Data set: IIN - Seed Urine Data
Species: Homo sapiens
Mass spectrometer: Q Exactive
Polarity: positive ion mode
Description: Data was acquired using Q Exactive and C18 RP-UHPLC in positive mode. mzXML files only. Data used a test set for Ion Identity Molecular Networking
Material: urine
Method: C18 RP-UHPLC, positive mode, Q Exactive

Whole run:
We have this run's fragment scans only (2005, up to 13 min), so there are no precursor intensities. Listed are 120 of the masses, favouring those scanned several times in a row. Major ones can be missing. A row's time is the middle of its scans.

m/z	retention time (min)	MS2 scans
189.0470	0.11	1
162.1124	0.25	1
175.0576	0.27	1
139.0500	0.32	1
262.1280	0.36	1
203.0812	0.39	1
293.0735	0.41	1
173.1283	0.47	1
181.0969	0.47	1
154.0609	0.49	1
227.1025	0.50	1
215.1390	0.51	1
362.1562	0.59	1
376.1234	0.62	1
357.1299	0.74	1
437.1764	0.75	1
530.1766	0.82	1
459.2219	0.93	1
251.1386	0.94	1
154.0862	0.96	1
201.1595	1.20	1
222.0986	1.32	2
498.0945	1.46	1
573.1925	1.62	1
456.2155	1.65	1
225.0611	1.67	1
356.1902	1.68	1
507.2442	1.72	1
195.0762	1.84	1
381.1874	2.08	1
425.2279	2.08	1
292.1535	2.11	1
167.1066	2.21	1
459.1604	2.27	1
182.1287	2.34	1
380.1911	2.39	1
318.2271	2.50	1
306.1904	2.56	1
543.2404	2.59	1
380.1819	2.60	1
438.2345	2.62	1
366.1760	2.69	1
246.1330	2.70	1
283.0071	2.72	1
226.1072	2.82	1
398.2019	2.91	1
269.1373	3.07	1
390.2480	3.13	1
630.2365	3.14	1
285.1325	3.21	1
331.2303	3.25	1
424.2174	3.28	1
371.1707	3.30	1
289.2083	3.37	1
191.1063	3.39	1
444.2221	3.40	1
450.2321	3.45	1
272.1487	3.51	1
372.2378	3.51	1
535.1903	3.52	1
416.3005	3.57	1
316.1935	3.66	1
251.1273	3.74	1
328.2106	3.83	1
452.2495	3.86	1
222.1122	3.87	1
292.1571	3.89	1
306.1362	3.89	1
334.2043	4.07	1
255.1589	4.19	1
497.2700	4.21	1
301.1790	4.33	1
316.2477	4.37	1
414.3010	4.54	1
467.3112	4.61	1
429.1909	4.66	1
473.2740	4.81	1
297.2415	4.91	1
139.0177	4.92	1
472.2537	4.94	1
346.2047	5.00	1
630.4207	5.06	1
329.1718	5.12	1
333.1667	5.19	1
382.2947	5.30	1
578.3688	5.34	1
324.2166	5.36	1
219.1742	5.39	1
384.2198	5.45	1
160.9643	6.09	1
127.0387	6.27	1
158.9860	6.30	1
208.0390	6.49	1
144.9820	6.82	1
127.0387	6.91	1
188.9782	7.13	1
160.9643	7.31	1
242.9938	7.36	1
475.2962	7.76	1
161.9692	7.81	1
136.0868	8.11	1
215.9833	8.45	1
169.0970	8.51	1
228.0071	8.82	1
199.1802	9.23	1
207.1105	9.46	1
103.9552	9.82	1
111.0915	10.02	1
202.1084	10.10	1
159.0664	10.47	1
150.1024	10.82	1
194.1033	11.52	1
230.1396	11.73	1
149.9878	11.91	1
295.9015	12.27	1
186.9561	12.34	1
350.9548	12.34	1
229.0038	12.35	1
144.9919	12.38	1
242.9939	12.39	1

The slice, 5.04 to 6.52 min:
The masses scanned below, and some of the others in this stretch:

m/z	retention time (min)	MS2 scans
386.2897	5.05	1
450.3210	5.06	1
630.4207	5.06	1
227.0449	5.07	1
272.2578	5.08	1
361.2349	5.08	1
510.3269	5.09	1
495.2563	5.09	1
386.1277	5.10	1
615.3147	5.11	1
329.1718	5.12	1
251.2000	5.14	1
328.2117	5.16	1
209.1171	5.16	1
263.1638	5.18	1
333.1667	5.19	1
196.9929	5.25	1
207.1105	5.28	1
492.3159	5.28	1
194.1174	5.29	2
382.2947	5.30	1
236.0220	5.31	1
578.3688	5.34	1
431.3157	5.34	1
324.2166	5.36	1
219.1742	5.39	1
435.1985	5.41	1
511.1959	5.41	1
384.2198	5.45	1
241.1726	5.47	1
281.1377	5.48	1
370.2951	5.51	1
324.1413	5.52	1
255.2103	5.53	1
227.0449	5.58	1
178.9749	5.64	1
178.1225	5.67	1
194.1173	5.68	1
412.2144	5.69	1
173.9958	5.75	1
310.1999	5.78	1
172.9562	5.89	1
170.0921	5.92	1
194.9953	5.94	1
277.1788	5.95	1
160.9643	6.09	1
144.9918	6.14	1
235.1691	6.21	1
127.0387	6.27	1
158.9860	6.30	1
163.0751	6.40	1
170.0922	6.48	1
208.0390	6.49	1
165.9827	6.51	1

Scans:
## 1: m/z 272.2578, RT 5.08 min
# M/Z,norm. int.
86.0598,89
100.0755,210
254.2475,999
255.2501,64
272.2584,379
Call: Likely formula C16H33NO2 ([M+H]+, ion C16H34NO2+).
Ranked candidates for C16H33NO2 [M+H]+: CCCCCCCCCCCCN1CCOC(O)C1 (in silico) (11%); other (89%)
Assigned peaks: 272.2584 C16H34NO2+ (precursor); 254.2475 C16H32NO+; 100.0755 C5H10NO+; 86.0598 C4H8NO+

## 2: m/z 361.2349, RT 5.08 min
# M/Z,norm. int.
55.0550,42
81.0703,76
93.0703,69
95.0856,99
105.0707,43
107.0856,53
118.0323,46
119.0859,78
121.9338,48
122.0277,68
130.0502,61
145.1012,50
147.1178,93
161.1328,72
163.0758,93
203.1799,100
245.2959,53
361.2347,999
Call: Tentative composition C20H34NaO4+.
Assigned peaks: 361.2347 C20H34NaO4+ (precursor); 203.1799 C15H23+; 163.0758 C10H11O2+; 161.1328 C12H17+; 147.1178 C11H15+; 145.1012 C11H13+; 119.0859 C9H11+; 107.0856 C8H11+; 105.0707 C8H9+; 95.0856 C7H11+; 93.0703 C7H9+; 81.0703 C6H9+; 55.0550 C4H7+

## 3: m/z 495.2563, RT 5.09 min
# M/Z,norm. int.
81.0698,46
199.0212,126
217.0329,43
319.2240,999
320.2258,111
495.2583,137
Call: Likely formula C24H40O9 ([M+Na]+, ion C24H40NaO9+).
Assigned peaks: 495.2583 C24H40NaO9+ (precursor); 319.2240 C18H32NaO3+; 199.0212 C6H8NaO6+; 81.0698 C6H9+

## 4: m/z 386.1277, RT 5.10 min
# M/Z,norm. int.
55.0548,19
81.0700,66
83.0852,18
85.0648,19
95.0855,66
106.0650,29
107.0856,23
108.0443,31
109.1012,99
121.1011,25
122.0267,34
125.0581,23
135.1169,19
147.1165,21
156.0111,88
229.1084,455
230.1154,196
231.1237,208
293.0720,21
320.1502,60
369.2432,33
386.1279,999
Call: Likely formula C18H19N5O3S ([M+H]+, ion C18H20N5O3S+).
Ranked candidates for C18H19N5O3S [M+H]+: Nc1ccc(S(=O)(=O)Nc2nc3ccccc3nc2N2CCOCC2)cc1 (16%); other (84%)
Assigned peaks: 386.1279 C18H20N5O3S+ (precursor); 320.1502 C18H18N5O+; 231.1237 C12H15N4O+; 230.1154 C12H14N4O+•; 229.1084 C12H13N4O+; 156.0111 C6H6NO2S+; 147.1165 C11H15+; 135.1169 C10H15+; 122.0267 C3H8NO2S+; 121.1011 C9H13+; 109.1012 C8H13+; 108.0443 C6H6NO+; 107.0856 C8H11+; 106.0650 C7H8N+; 95.0855 C7H11+; 85.0648 C5H9O+; 81.0700 C6H9+; 55.0548 C4H7+

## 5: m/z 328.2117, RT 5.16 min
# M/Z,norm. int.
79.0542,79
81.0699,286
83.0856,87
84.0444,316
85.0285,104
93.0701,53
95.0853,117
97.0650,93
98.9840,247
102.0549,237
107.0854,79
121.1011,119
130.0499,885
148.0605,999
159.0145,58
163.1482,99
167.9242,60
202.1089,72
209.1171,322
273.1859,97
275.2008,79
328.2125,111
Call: Composition C17H30NO5+; not identified further. Class: Carboxylic acids and derivatives.
Assigned peaks: 328.2125 C17H30NO5+ (precursor); 209.1171 C12H17O3+; 163.1482 C12H19+; 148.0605 C5H10NO4+; 130.0499 C5H8NO3+; 121.1011 C9H13+; 107.0854 C8H11+; 102.0549 C4H8NO2+; 97.0650 C6H9O+; 95.0853 C7H11+; 93.0701 C7H9+; 85.0285 C4H5O2+; 84.0444 C4H6NO+; 83.0856 C6H11+; 81.0699 C6H9+; 79.0542 C6H7+

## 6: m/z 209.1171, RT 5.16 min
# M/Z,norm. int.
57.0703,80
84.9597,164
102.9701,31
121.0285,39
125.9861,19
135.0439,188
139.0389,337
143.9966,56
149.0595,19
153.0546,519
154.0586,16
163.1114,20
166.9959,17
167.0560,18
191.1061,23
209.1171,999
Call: Composition C12H17O3+; not identified further.
Ranked candidates for C12H16O3 [M+H]+: 1-(2,4-dihydroxyphenyl)-3-methylpentan-1-one, CCC(C)CC(=O)c1ccc(O)cc1O (11%); 1-(2,4-dihydroxyphenyl)-3,3-dimethylbutan-1-one, CC(C)(C)CC(=O)c1ccc(O)cc1O (3%); other (86%)
Assigned peaks: 209.1171 C12H17O3+ (precursor); 191.1061 C12H15O2+; 153.0546 C8H9O3+; 139.0389 C7H7O3+; 135.0439 C8H7O2+; 121.0285 C7H5O2+; 57.0703 C4H9+

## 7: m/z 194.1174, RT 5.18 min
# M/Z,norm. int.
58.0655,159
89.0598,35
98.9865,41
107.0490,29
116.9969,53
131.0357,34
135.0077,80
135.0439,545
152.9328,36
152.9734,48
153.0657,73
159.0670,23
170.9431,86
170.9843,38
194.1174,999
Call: Composition C11H16NO2+; not identified further.
Assigned peaks: 194.1174 C11H16NO2+ (precursor); 135.0439 C8H7O2+; 107.0490 C7H7O+; 58.0655 C3H8N+

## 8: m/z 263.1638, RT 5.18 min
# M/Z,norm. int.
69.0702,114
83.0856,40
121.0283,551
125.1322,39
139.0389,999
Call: Composition C16H23O3+; not identified further.
Assigned peaks: 139.0389 C7H7O3+; 121.0283 C7H5O2+; 69.0702 C5H9+

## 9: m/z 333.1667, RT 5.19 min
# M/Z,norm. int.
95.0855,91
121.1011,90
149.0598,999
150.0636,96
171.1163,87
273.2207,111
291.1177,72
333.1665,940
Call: Composition C17H26NaO5+; not identified further. Another ion of the same compound would help confirm this.
Assigned peaks: 333.1665 C17H26NaO5+ (precursor); 171.1163 C13H15+; 149.0598 C9H9O2+; 121.1011 C9H13+; 95.0855 C7H11+

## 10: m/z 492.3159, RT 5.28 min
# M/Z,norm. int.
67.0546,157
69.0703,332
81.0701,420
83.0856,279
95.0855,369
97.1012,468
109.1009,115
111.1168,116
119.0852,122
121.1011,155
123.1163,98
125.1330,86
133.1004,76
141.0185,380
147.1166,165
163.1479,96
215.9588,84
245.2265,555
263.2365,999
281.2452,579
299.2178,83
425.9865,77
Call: Likely formula C24H42O9 ([M+NH4]+, ion C24H46NO9+).
Ranked candidates for C24H42O9 [M+NH4]+: CCCCCCC(CC=CCCCCCCCC(=O)O)OC1OC(C(=O)O)C(O)C(O)C1O (in silico) (8%); CCCCCCCCC=CC(CCCCCCC(=O)O)OC1OC(C(=O)O)C(O)C(O)C1O (in silico) (3%); other (89%)
Assigned peaks: 263.2365 C18H31O+; 245.2265 C18H29+; 163.1479 C12H19+; 147.1166 C11H15+; 141.0185 C6H5O4+; 133.1004 C10H13+; 125.1330 C9H17+; 123.1163 C9H15+; 121.1011 C9H13+; 119.0852 C9H11+; 111.1168 C8H15+; 109.1009 C8H13+; 97.1012 C7H13+; 95.0855 C7H11+; 83.0856 C6H11+; 81.0701 C6H9+; 69.0703 C5H9+; 67.0546 C5H7+

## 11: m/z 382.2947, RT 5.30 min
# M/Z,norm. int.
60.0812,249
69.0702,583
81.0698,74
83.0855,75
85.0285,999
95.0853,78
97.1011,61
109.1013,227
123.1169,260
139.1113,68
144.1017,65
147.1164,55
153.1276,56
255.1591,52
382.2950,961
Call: Composition C22H40NO4+; not identified further.
Assigned peaks: 382.2950 C22H40NO4+ (precursor); 255.1591 C14H23O4+; 153.1276 C10H17O+; 147.1164 C11H15+; 144.1017 C7H14NO2+; 139.1113 C9H15O+; 123.1169 C9H15+; 109.1013 C8H13+; 97.1011 C7H13+; 95.0853 C7H11+; 85.0285 C4H5O2+; 83.0855 C6H11+; 81.0698 C6H9+; 69.0702 C5H9+; 60.0812 C3H10N+

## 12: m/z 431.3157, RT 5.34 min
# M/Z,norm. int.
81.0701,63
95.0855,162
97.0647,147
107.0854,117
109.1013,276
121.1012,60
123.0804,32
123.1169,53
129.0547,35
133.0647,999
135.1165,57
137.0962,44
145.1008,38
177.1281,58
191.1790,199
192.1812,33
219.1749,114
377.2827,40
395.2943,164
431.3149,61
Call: Composition C27H43O4+; not identified further.
Assigned peaks: 431.3149 C27H43O4+ (precursor); 395.2943 C27H39O2+; 377.2827 C27H37O+; 219.1749 C15H23O+; 191.1790 C14H23+; 177.1281 C12H17O+; 137.0962 C9H13O+; 135.1165 C10H15+; 133.0647 C9H9O+; 123.1169 C9H15+; 121.1012 C9H13+; 109.1013 C8H13+; 107.0854 C8H11+; 97.0647 C6H9O+; 95.0855 C7H11+; 81.0701 C6H9+

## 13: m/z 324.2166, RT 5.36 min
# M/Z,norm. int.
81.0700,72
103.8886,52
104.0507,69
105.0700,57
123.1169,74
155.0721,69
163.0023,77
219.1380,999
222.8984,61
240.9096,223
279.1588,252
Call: Likely formula C18H26O4 ([M+NH4]+, ion C18H30NO4+).
Assigned peaks: 279.1588 C16H23O4+; 219.1380 C14H19O2+; 123.1169 C9H15+; 105.0700 C8H9+; 81.0700 C6H9+

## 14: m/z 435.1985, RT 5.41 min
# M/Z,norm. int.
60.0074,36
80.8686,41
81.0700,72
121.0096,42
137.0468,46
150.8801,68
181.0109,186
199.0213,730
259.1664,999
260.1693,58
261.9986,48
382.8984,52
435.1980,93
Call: Likely formula C21H32O8 ([M+Na]+, ion C21H32NaO8+).
Assigned peaks: 435.1980 C21H32NaO8+ (precursor); 259.1664 C15H24NaO2+; 199.0213 C6H8NaO6+; 181.0109 C6H6NaO5+; 81.0700 C6H9+

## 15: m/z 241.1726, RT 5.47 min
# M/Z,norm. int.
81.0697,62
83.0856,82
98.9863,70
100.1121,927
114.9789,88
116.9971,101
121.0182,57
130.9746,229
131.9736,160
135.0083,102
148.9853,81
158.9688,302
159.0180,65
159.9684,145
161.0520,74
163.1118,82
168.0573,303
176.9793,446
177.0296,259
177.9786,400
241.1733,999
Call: [M+H]+ of C13H24N2S, probably N,N'-Dicyclohexylthiourea, S=C(NC1CCCCC1)NC1CCCCC1. Some main peaks are unassigned, so the spectrum may be mixed.

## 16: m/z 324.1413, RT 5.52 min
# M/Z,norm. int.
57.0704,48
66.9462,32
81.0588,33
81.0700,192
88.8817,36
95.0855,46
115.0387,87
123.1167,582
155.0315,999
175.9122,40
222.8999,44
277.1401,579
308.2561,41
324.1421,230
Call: Likely formula C14H23NO6 ([M+Na]+, ion C14H23NNaO6+).
Assigned peaks: 324.1421 C14H23NNaO6+ (precursor); 155.0315 C5H8NaO4+; 123.1167 C9H15+; 115.0387 C5H7O3+; 95.0855 C7H11+; 81.0700 C6H9+; 57.0704 C4H9+

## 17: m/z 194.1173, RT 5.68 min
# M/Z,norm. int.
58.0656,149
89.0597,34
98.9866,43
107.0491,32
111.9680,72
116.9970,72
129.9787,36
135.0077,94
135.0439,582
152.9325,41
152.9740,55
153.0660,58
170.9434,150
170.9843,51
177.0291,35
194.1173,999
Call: Composition C11H16NO2+; not identified further.
Assigned peaks: 194.1173 C11H16NO2+ (precursor); 135.0439 C8H7O2+; 107.0491 C7H7O+; 58.0656 C3H8N+

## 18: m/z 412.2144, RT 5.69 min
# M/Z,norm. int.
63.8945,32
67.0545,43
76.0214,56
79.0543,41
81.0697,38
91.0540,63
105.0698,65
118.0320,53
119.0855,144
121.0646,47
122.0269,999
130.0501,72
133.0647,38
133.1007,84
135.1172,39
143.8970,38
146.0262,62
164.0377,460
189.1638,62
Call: Likely formula C21H33NO5S ([M+H]+, ion C21H34NO5S+).
Ranked candidates for C21H33NO5S [M+H]+: CCCCCCCC=CC=CC=CC(CC(=O)O)SCC(NC(C)=O)C(=O)O (in silico) (14%); CCCCCC=CC=CC=CC(CCCC(=O)O)SCC(NC(C)=O)C(=O)O (in silico) (3%); other (83%)
Assigned peaks: 189.1638 C14H21+; 164.0377 C5H10NO3S+; 146.0262 C5H8NO2S+; 133.1007 C10H13+; 130.0501 C5H8NO3+; 122.0269 C3H8NO2S+; 121.0646 C8H9O+; 119.0855 C9H11+; 118.0320 C4H8NOS+; 105.0698 C8H9+; 91.0540 C7H7+; 79.0543 C6H7+; 76.0214 C2H6NS+; 67.0545 C5H7+

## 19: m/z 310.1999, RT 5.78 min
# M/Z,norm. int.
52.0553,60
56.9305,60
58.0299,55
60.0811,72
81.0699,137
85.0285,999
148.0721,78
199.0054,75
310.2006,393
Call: Composition C17H28NO4+; not identified further.
Assigned peaks: 310.2006 C17H28NO4+ (precursor); 85.0285 C4H5O2+; 81.0699 C6H9+; 60.0811 C3H10N+

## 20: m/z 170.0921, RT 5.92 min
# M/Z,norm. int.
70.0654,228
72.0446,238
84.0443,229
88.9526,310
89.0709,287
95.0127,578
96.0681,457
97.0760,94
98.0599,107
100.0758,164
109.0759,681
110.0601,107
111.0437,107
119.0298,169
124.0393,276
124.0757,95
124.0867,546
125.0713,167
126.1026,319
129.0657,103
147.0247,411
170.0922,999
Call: Likely formula C7H11N3O2 ([M+H]+, ion C7H12N3O2+).
Ranked candidates for C7H11N3O2 [M+H]+: 3-methylhistidine, Cn1cncc1CC(N)C(=O)O (27%); 1-Methyl-L-histidine, Cn1cnc(CC(N)C(=O)O)c1 (11%); other (62%)
Assigned peaks: 170.0922 C7H12N3O2+ (precursor); 129.0657 C5H9N2O2+; 126.1026 C6H12N3+; 125.0713 C6H9N2O+; 124.0867 C6H10N3+; 124.0393 C6H6NO2+; 111.0437 C6H7O2+; 110.0601 C6H8NO+; 109.0759 C6H9N2+; 100.0758 C5H10NO+; 98.0599 C5H8NO+; 97.0760 C5H9N2+; 95.0127 C5H3O2+; 89.0709 C3H9N2O+; 84.0443 C4H6NO+; 72.0446 C3H6NO+; 70.0654 C4H8N+

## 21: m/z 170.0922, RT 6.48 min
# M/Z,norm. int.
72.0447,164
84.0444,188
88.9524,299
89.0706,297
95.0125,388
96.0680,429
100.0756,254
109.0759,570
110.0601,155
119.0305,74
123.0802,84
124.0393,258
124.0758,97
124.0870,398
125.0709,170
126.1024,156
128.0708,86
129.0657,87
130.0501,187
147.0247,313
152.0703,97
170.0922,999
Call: Likely formula C7H11N3O2 ([M+H]+, ion C7H12N3O2+).
Ranked candidates for C7H11N3O2 [M+H]+: 3-methylhistidine, Cn1cncc1CC(N)C(=O)O (27%); 1-Methyl-L-histidine, Cn1cnc(CC(N)C(=O)O)c1 (11%); other (62%)
Assigned peaks: 170.0922 C7H12N3O2+ (precursor); 129.0657 C5H9N2O2+; 128.0708 C6H10NO2+; 126.1024 C6H12N3+; 125.0709 C6H9N2O+; 124.0870 C6H10N3+; 124.0393 C6H6NO2+; 110.0601 C6H8NO+; 109.0759 C6H9N2+; 100.0756 C5H10NO+; 95.0125 C5H3O2+; 89.0706 C3H9N2O+; 84.0444 C4H6NO+; 72.0447 C3H6NO+

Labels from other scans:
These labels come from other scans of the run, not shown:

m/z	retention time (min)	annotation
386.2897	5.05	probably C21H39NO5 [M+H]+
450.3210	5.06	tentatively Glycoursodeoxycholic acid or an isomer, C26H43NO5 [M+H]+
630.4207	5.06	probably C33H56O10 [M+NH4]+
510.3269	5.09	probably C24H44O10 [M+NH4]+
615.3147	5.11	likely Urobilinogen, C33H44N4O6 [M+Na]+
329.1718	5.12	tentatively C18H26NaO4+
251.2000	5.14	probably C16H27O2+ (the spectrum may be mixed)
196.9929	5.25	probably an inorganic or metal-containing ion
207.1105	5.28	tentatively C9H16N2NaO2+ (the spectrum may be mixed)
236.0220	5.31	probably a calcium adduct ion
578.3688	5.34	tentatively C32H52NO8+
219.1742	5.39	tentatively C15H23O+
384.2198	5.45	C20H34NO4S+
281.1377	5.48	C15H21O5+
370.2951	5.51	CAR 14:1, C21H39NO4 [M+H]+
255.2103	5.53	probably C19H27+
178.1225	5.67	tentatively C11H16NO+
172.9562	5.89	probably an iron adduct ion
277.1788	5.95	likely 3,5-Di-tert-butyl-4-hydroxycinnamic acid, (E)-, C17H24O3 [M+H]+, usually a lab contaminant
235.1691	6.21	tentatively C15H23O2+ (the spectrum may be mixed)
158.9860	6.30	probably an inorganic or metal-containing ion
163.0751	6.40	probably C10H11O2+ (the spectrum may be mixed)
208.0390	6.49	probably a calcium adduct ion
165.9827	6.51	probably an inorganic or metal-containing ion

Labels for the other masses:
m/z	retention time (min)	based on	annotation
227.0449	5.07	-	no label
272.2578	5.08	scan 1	probably C16H33NO2 [M+H]+
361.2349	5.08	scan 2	tentatively C20H34NaO4+
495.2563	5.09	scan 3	probably C24H40O9 [M+Na]+
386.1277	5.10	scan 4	probably C18H19N5O3S [M+H]+
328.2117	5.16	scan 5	C17H30NO5+
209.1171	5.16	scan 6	C12H17O3+
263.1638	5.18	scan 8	C16H23O3+
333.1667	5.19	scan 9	probably C17H26NaO5+
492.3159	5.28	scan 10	probably C24H42O9 [M+NH4]+
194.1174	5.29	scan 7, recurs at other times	C11H16NO2+ (perhaps background, or a peak's tail)
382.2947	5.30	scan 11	C22H40NO4+
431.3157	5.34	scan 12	C27H43O4+
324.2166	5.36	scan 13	probably C18H26O4 [M+NH4]+
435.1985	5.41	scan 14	probably C21H32O8 [M+Na]+
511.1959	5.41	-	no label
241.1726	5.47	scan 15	likely N,N'-Dicyclohexylthiourea, C13H24N2S [M+H]+ (the spectrum may be mixed), usually a lab contaminant
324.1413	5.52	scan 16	probably C14H23NO6 [M+Na]+
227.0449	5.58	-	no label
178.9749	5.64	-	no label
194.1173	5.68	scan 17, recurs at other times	C11H16NO2+ (perhaps background, or a peak's tail)
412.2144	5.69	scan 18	probably C21H33NO5S [M+H]+
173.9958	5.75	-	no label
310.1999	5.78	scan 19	C17H28NO4+
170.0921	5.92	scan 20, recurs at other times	probably C7H11N3O2 [M+H]+ (perhaps background, or a peak's tail)
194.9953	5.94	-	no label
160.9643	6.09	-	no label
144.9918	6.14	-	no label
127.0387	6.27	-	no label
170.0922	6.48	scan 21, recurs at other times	probably C7H11N3O2 [M+H]+ (perhaps background, or a peak's tail)